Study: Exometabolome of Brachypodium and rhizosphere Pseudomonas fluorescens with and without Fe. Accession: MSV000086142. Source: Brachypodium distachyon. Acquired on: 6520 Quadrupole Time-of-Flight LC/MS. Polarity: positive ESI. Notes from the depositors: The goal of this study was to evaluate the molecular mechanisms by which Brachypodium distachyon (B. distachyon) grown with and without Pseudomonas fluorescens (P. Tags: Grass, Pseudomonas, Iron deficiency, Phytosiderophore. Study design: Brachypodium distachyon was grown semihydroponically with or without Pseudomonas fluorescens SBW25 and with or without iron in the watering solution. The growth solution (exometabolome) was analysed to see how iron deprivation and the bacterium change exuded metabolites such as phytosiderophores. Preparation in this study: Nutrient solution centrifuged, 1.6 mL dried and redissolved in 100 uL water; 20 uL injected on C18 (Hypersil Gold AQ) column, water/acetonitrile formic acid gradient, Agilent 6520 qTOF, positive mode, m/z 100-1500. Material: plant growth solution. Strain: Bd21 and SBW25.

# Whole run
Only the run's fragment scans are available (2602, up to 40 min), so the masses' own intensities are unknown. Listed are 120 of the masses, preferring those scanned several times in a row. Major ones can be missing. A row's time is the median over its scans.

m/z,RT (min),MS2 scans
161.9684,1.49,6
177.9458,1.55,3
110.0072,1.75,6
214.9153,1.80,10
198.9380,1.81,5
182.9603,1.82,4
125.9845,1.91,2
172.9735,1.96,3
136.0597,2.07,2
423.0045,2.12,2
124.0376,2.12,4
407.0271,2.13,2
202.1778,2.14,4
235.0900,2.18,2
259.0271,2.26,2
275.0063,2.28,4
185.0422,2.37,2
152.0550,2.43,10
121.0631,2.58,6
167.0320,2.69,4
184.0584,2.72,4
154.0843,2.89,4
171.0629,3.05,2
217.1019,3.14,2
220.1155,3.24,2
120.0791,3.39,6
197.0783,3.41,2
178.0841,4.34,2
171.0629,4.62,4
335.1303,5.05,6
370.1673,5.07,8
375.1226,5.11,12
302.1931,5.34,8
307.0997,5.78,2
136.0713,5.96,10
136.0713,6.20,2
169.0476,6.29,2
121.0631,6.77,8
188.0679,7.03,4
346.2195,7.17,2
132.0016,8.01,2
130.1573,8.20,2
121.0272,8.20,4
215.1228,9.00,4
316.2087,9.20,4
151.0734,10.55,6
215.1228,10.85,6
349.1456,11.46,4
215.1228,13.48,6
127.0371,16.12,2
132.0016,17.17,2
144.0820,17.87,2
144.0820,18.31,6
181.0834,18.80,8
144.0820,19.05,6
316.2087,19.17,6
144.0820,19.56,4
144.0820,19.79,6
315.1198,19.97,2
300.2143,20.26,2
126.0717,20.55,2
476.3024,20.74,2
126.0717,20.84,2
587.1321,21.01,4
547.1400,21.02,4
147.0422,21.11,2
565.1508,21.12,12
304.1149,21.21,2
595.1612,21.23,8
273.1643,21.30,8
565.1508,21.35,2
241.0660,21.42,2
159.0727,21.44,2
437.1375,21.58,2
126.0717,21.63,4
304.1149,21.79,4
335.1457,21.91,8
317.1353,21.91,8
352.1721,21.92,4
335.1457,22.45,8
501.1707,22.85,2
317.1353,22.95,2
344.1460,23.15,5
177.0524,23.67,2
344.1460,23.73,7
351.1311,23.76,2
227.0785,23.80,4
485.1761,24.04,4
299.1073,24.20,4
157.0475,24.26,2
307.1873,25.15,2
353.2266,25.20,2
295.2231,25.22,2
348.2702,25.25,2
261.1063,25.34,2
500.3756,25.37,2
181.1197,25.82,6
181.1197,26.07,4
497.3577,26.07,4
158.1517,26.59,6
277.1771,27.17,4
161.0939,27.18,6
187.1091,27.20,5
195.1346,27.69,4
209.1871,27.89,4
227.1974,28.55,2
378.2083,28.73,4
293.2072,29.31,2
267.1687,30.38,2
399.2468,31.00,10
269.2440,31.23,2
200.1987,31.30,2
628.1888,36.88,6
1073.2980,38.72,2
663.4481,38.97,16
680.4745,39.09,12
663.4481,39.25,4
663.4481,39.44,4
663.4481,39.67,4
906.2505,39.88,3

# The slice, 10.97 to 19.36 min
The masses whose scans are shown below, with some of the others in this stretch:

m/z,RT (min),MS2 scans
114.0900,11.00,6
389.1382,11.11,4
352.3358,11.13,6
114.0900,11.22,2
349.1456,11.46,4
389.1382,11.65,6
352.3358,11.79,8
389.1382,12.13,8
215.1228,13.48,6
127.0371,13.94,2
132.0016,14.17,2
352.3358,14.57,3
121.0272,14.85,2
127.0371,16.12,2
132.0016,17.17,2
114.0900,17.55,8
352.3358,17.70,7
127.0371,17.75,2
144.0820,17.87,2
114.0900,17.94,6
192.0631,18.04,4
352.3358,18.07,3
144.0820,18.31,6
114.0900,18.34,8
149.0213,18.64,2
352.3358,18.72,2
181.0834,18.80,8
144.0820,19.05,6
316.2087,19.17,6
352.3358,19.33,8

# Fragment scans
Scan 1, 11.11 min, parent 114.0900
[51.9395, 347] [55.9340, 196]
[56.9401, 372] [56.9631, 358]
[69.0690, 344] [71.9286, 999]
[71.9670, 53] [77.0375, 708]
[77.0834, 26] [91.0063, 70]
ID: Best ion formula, uncertain: C6H12NO+. A better scan would help confirm this. Much of the strong signal is not assigned to this ion.

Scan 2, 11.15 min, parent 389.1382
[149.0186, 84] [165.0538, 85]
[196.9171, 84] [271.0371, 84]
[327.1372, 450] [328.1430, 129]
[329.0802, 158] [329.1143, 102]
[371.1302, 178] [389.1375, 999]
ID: Best ion formula, uncertain: C15H26NaO10+. Confidence 0.64.
Peak assignments:
  389.1375: C15H26NaO10+ (precursor)
  371.1302: C15H24NaO9+ (H2O lost)
  329.0802: C12H18NaO9+ (C3H8O lost)
  327.1372: C14H24NaO7+ (CH2O3 lost)
  165.0538: C9H9O3+
  149.0186: C6H6NaO3+
Possible structures for C15H26O10 [M+Na]+ (probability):
  CC(C)OC1OC(COC(=O)CC(C)(O)CC(=O)O)C(O)C(O)C1O, p=0.14
  not listed, p=0.86

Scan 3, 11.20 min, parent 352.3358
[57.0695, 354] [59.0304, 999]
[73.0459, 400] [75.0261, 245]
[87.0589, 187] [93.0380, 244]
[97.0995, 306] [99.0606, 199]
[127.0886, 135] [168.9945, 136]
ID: By mass alone: 97.0995 C7H13+, 57.0695 C4H9+. Formula: undetermined. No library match.

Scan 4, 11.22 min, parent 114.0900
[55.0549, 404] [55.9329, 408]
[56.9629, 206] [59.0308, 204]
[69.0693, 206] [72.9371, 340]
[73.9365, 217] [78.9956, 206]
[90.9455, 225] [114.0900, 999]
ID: Best ion formula, uncertain: C6H12NO+. Much of the strong signal is not assigned to this ion.

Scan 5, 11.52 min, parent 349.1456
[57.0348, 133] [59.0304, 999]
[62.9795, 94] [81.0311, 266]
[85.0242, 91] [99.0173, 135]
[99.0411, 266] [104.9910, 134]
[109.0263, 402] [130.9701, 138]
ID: Best ion formula, uncertain: C15H25O9+. A better scan would help confirm this. Much of the strong signal is not assigned to this ion.

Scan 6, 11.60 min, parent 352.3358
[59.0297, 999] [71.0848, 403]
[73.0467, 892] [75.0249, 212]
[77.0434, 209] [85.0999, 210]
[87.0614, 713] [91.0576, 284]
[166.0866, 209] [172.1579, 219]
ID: By mass alone: 85.0999 C6H13+, 71.0848 C5H11+. Formula: undetermined. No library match.

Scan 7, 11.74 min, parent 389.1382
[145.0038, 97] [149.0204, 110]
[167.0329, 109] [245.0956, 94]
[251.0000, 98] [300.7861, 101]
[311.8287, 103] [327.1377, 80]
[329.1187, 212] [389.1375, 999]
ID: Best ion formula, uncertain: C15H26NaO10+. Confidence 0.59.
Peak assignments:
  389.1375: C15H26NaO10+ (precursor)
  329.1187: C13H22NaO8+ (C2H4O2 lost)
  327.1377: C14H24NaO7+ (CH2O3 lost)
  167.0329: C8H7O4+
  149.0204: C6H6NaO3+
Possible structures for C15H26O10 [M+Na]+ (probability):
  CC(C)OC1OC(COC(=O)CC(C)(O)CC(=O)O)C(O)C(O)C1O, p=0.20
  CC(C)OC1OC(CO)C(OC(=O)CC(C)(O)CC(=O)O)C(O)C1O, p=0.03
  not listed, p=0.77

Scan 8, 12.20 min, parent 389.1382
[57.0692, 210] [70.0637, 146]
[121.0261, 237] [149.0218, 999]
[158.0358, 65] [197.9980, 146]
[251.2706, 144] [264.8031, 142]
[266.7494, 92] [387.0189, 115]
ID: By mass alone: 70.0637 C4H8N+, 57.0692 C4H9+. Formula: undetermined. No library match.

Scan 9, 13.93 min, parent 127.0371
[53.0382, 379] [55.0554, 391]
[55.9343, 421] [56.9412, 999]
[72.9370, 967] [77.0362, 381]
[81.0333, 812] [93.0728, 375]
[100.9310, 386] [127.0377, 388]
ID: Best ion formula, uncertain: C6H7O3+. This spectrum alone may not be enough to confirm it. Much of the strong signal is not assigned to this ion.

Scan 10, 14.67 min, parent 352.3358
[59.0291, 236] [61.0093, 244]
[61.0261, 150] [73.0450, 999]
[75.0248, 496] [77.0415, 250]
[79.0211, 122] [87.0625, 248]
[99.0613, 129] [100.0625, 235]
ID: Formula: undetermined. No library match.

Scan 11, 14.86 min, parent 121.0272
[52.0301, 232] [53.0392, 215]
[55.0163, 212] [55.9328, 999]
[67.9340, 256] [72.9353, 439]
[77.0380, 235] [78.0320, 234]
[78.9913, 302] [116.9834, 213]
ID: Best ion formula, uncertain: C7H5O2+. A better scan would help confirm this. Much of the strong signal is not assigned to this ion.

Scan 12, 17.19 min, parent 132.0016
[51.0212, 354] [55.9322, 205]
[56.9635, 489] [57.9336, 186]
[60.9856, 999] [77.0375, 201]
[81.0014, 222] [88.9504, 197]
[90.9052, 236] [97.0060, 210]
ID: Reads as inorganic or metal-containing ion. A better scan would help confirm this. Confidence 0.73.

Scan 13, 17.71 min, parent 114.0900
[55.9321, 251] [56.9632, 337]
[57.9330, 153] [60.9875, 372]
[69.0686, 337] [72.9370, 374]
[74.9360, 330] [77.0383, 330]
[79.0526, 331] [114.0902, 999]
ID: The ion is C6H12NO+. A better scan would help confirm this. Much of the strong signal is not assigned to this ion.

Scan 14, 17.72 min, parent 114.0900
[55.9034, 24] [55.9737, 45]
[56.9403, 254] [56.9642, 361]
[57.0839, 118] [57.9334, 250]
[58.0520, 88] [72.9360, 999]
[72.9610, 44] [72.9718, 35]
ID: The ion is C6H12NO+. A better scan would help confirm this. Much of the strong signal is not assigned to this ion.

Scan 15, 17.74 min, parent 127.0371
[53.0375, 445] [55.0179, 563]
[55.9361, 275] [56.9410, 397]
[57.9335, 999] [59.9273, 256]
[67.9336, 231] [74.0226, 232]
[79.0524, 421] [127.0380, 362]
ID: Best ion formula, uncertain: C6H7O3+. This spectrum alone may not be enough to confirm it. Much of the strong signal is not assigned to this ion.

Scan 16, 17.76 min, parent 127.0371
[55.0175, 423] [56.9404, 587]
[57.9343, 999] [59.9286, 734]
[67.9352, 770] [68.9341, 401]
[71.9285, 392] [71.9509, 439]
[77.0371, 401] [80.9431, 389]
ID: By mass alone: 55.0175 C3H3O+. Formula: undetermined. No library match.

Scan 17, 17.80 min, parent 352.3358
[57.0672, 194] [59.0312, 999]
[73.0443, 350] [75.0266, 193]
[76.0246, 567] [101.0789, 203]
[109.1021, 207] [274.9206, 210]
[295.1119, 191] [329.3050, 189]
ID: Formula: undetermined. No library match.

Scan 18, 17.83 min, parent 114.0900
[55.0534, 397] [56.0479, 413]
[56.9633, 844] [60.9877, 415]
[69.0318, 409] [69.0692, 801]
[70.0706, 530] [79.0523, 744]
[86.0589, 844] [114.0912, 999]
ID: Ion C6H12NO+, likely [M+H]+ of C6H11NO; structure open.

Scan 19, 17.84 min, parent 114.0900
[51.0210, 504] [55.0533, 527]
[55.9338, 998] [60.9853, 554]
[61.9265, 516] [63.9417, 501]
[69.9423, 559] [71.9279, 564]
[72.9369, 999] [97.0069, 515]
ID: The ion is C6H12NO+. A better scan would help confirm this. Much of the strong signal is not assigned to this ion.

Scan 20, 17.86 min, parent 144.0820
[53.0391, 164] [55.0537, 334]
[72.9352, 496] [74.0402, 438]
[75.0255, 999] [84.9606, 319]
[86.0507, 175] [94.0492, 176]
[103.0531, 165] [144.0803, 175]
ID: By mass alone: 55.0537 C4H7+. Formula: undetermined. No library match.

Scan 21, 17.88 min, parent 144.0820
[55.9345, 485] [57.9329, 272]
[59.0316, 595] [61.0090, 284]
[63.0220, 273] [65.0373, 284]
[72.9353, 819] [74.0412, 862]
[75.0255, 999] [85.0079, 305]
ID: Mass differences fit C3H9N to 85.0079. Formula: undetermined. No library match.

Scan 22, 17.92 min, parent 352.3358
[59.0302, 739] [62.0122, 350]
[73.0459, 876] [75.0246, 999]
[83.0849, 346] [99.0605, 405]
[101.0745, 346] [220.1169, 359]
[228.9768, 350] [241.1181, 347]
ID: By mass alone: 83.0849 C6H11+. Formula: undetermined. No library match.

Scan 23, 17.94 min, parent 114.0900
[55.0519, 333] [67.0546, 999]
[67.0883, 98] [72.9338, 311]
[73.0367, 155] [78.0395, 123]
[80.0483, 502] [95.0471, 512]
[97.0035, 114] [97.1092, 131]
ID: Ion C6H12NO+, likely [M+H]+ of C6H11NO; structure open. Much of the strong signal is not assigned to this ion.

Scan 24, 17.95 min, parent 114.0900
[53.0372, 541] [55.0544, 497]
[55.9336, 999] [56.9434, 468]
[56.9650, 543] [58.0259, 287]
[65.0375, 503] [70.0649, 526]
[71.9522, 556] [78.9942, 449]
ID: Ion C6H12NO+, likely [M+H]+ of C6H11NO; structure open. Much of the strong signal is not assigned to this ion.

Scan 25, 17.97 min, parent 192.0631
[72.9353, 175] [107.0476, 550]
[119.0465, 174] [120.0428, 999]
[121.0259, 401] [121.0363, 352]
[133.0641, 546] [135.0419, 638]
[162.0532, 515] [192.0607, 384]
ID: Ion C10H10NO3+, likely [M+H]+ of C10H9NO3; structure open. A better scan would help confirm this. Confidence 0.75.
Peak assignments:
  162.0532: C9H8NO2+ (CH2O lost)
  135.0419: C8H7O2+ (C2H3NO lost)
  133.0641: C9H9O+ (CHNO2 lost)
  120.0428: C7H6NO+ (C3H4O2 lost)
  107.0476: C7H7O+ (C3H3NO2 lost)

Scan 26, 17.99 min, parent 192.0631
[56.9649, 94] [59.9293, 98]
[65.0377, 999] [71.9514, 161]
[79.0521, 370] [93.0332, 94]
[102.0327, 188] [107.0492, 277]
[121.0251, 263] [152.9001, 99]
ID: Ion C10H10NO3+, likely [M+H]+ of C10H9NO3; structure open. A better scan would help confirm this. Confidence 0.75.
Peak assignments:
  107.0492: C7H7O+ (C3H3NO2 lost)
  102.0327: C7H4N+ (C3H6O3 lost)
  93.0332: C6H5O+ (C4H5NO2 lost)
  65.0377: C5H5+

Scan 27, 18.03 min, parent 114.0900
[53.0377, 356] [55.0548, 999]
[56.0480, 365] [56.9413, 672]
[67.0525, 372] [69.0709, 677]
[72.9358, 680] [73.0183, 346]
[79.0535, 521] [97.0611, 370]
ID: The ion is C6H12NO+.

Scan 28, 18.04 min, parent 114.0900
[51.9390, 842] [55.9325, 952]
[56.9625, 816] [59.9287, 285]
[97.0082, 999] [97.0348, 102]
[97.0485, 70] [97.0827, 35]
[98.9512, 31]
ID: Best ion formula, uncertain: C6H12NO+. Much of the strong signal is not assigned to this ion.

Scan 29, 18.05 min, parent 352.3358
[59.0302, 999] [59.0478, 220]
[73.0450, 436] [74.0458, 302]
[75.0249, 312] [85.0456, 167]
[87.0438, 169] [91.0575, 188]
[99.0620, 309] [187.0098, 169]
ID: By mass alone: 87.0438 C4H7O2+, 59.0478 C3H7O+. Formula: undetermined. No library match.

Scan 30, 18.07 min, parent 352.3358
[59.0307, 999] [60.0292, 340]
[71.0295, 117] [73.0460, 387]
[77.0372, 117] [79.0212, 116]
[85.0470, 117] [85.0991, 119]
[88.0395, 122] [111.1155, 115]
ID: By mass alone: 111.1155 C8H15+, 88.0395 C3H6NO2+, 77.0372 C6H5+. Formula: undetermined. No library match.

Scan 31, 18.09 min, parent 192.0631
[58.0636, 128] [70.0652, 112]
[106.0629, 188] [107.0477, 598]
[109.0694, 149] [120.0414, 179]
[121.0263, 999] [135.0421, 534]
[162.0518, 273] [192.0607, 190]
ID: Best ion formula, uncertain: C10H10NO3+. A better scan would help confirm this.

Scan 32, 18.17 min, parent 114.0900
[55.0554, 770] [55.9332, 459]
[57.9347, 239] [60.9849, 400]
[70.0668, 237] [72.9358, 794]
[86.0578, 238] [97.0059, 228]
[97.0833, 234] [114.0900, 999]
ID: The ion is C6H12NO+. A better scan would help confirm this. Much of the strong signal is not assigned to this ion.

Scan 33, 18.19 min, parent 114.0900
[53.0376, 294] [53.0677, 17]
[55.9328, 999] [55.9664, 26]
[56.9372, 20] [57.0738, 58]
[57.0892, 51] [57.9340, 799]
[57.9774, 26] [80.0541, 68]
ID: Best ion formula, uncertain: C6H12NO+. A better scan would help confirm this. Much of the strong signal is not assigned to this ion.

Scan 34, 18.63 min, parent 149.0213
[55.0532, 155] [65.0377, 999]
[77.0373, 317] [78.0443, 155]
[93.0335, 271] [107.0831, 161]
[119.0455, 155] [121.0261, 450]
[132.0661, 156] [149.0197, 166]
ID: Best ion formula, uncertain: C8H5O3+.

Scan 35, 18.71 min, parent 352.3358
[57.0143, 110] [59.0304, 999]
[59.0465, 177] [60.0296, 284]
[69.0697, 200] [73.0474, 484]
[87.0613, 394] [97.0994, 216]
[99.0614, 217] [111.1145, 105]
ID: By mass alone: 97.0994 C7H13+, 69.0697 C5H9+. Formula: undetermined. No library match.

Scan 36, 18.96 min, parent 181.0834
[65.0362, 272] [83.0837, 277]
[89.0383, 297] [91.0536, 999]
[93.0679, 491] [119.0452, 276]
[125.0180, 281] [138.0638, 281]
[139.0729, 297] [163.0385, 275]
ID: Best ion formula, uncertain: C10H13O3+. A better scan would help confirm this. Much of the strong signal is not assigned to this ion.

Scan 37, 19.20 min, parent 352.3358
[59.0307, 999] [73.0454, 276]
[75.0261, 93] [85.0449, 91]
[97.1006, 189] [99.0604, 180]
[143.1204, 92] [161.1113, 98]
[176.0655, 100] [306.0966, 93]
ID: By mass alone: 97.1006 C7H13+. Formula: undetermined. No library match.

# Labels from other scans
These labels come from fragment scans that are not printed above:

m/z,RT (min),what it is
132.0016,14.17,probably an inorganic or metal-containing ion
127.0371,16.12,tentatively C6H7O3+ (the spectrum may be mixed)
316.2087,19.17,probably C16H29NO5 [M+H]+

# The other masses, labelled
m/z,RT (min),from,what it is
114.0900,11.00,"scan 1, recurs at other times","tentatively C6H12NO+ (the spectrum may be mixed) (perhaps background, or a peak's tail)"
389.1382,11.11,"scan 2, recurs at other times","tentatively C15H26NaO10+ (perhaps background, or a peak's tail)"
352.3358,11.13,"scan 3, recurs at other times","unassigned (perhaps background, or a peak's tail)"
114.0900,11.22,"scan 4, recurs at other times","tentatively C6H12NO+ (the spectrum may be mixed) (perhaps background, or a peak's tail)"
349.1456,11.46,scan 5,tentatively C15H25O9+ (the spectrum may be mixed)
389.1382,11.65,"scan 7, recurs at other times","tentatively C15H26NaO10+ (perhaps background, or a peak's tail)"
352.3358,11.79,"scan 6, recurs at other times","unassigned (perhaps background, or a peak's tail)"
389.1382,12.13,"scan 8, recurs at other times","unassigned (perhaps background, or a peak's tail)"
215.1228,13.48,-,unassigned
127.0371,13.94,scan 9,tentatively C6H7O3+ (the spectrum may be mixed)
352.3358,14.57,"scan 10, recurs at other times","unassigned (perhaps background, or a peak's tail)"
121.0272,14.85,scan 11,tentatively C7H5O2+ (the spectrum may be mixed)
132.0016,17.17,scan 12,probably an inorganic or metal-containing ion
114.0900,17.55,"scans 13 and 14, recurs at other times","probably C6H12NO+ (the spectrum may be mixed) (perhaps background, or a peak's tail)"
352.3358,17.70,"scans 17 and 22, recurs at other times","unassigned (perhaps background, or a peak's tail)"
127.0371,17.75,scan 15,tentatively C6H7O3+ (the spectrum may be mixed)
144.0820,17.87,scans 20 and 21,unassigned
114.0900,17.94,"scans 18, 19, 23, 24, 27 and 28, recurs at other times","probably C6H11NO [M+H]+ (perhaps background, or a peak's tail)"
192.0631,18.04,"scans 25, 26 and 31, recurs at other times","probably C10H9NO3 [M+H]+ (perhaps background, or a peak's tail)"
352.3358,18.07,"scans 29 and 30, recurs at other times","unassigned (perhaps background, or a peak's tail)"
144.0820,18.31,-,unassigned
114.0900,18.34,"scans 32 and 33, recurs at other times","probably C6H12NO+ (the spectrum may be mixed) (perhaps background, or a peak's tail)"
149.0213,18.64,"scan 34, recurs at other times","tentatively C8H5O3+ (perhaps background, or a peak's tail)"
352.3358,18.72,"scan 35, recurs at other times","unassigned (perhaps background, or a peak's tail)"
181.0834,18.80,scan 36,tentatively C10H13O3+ (the spectrum may be mixed)
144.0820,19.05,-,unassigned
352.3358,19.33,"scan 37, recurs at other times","unassigned (perhaps background, or a peak's tail)"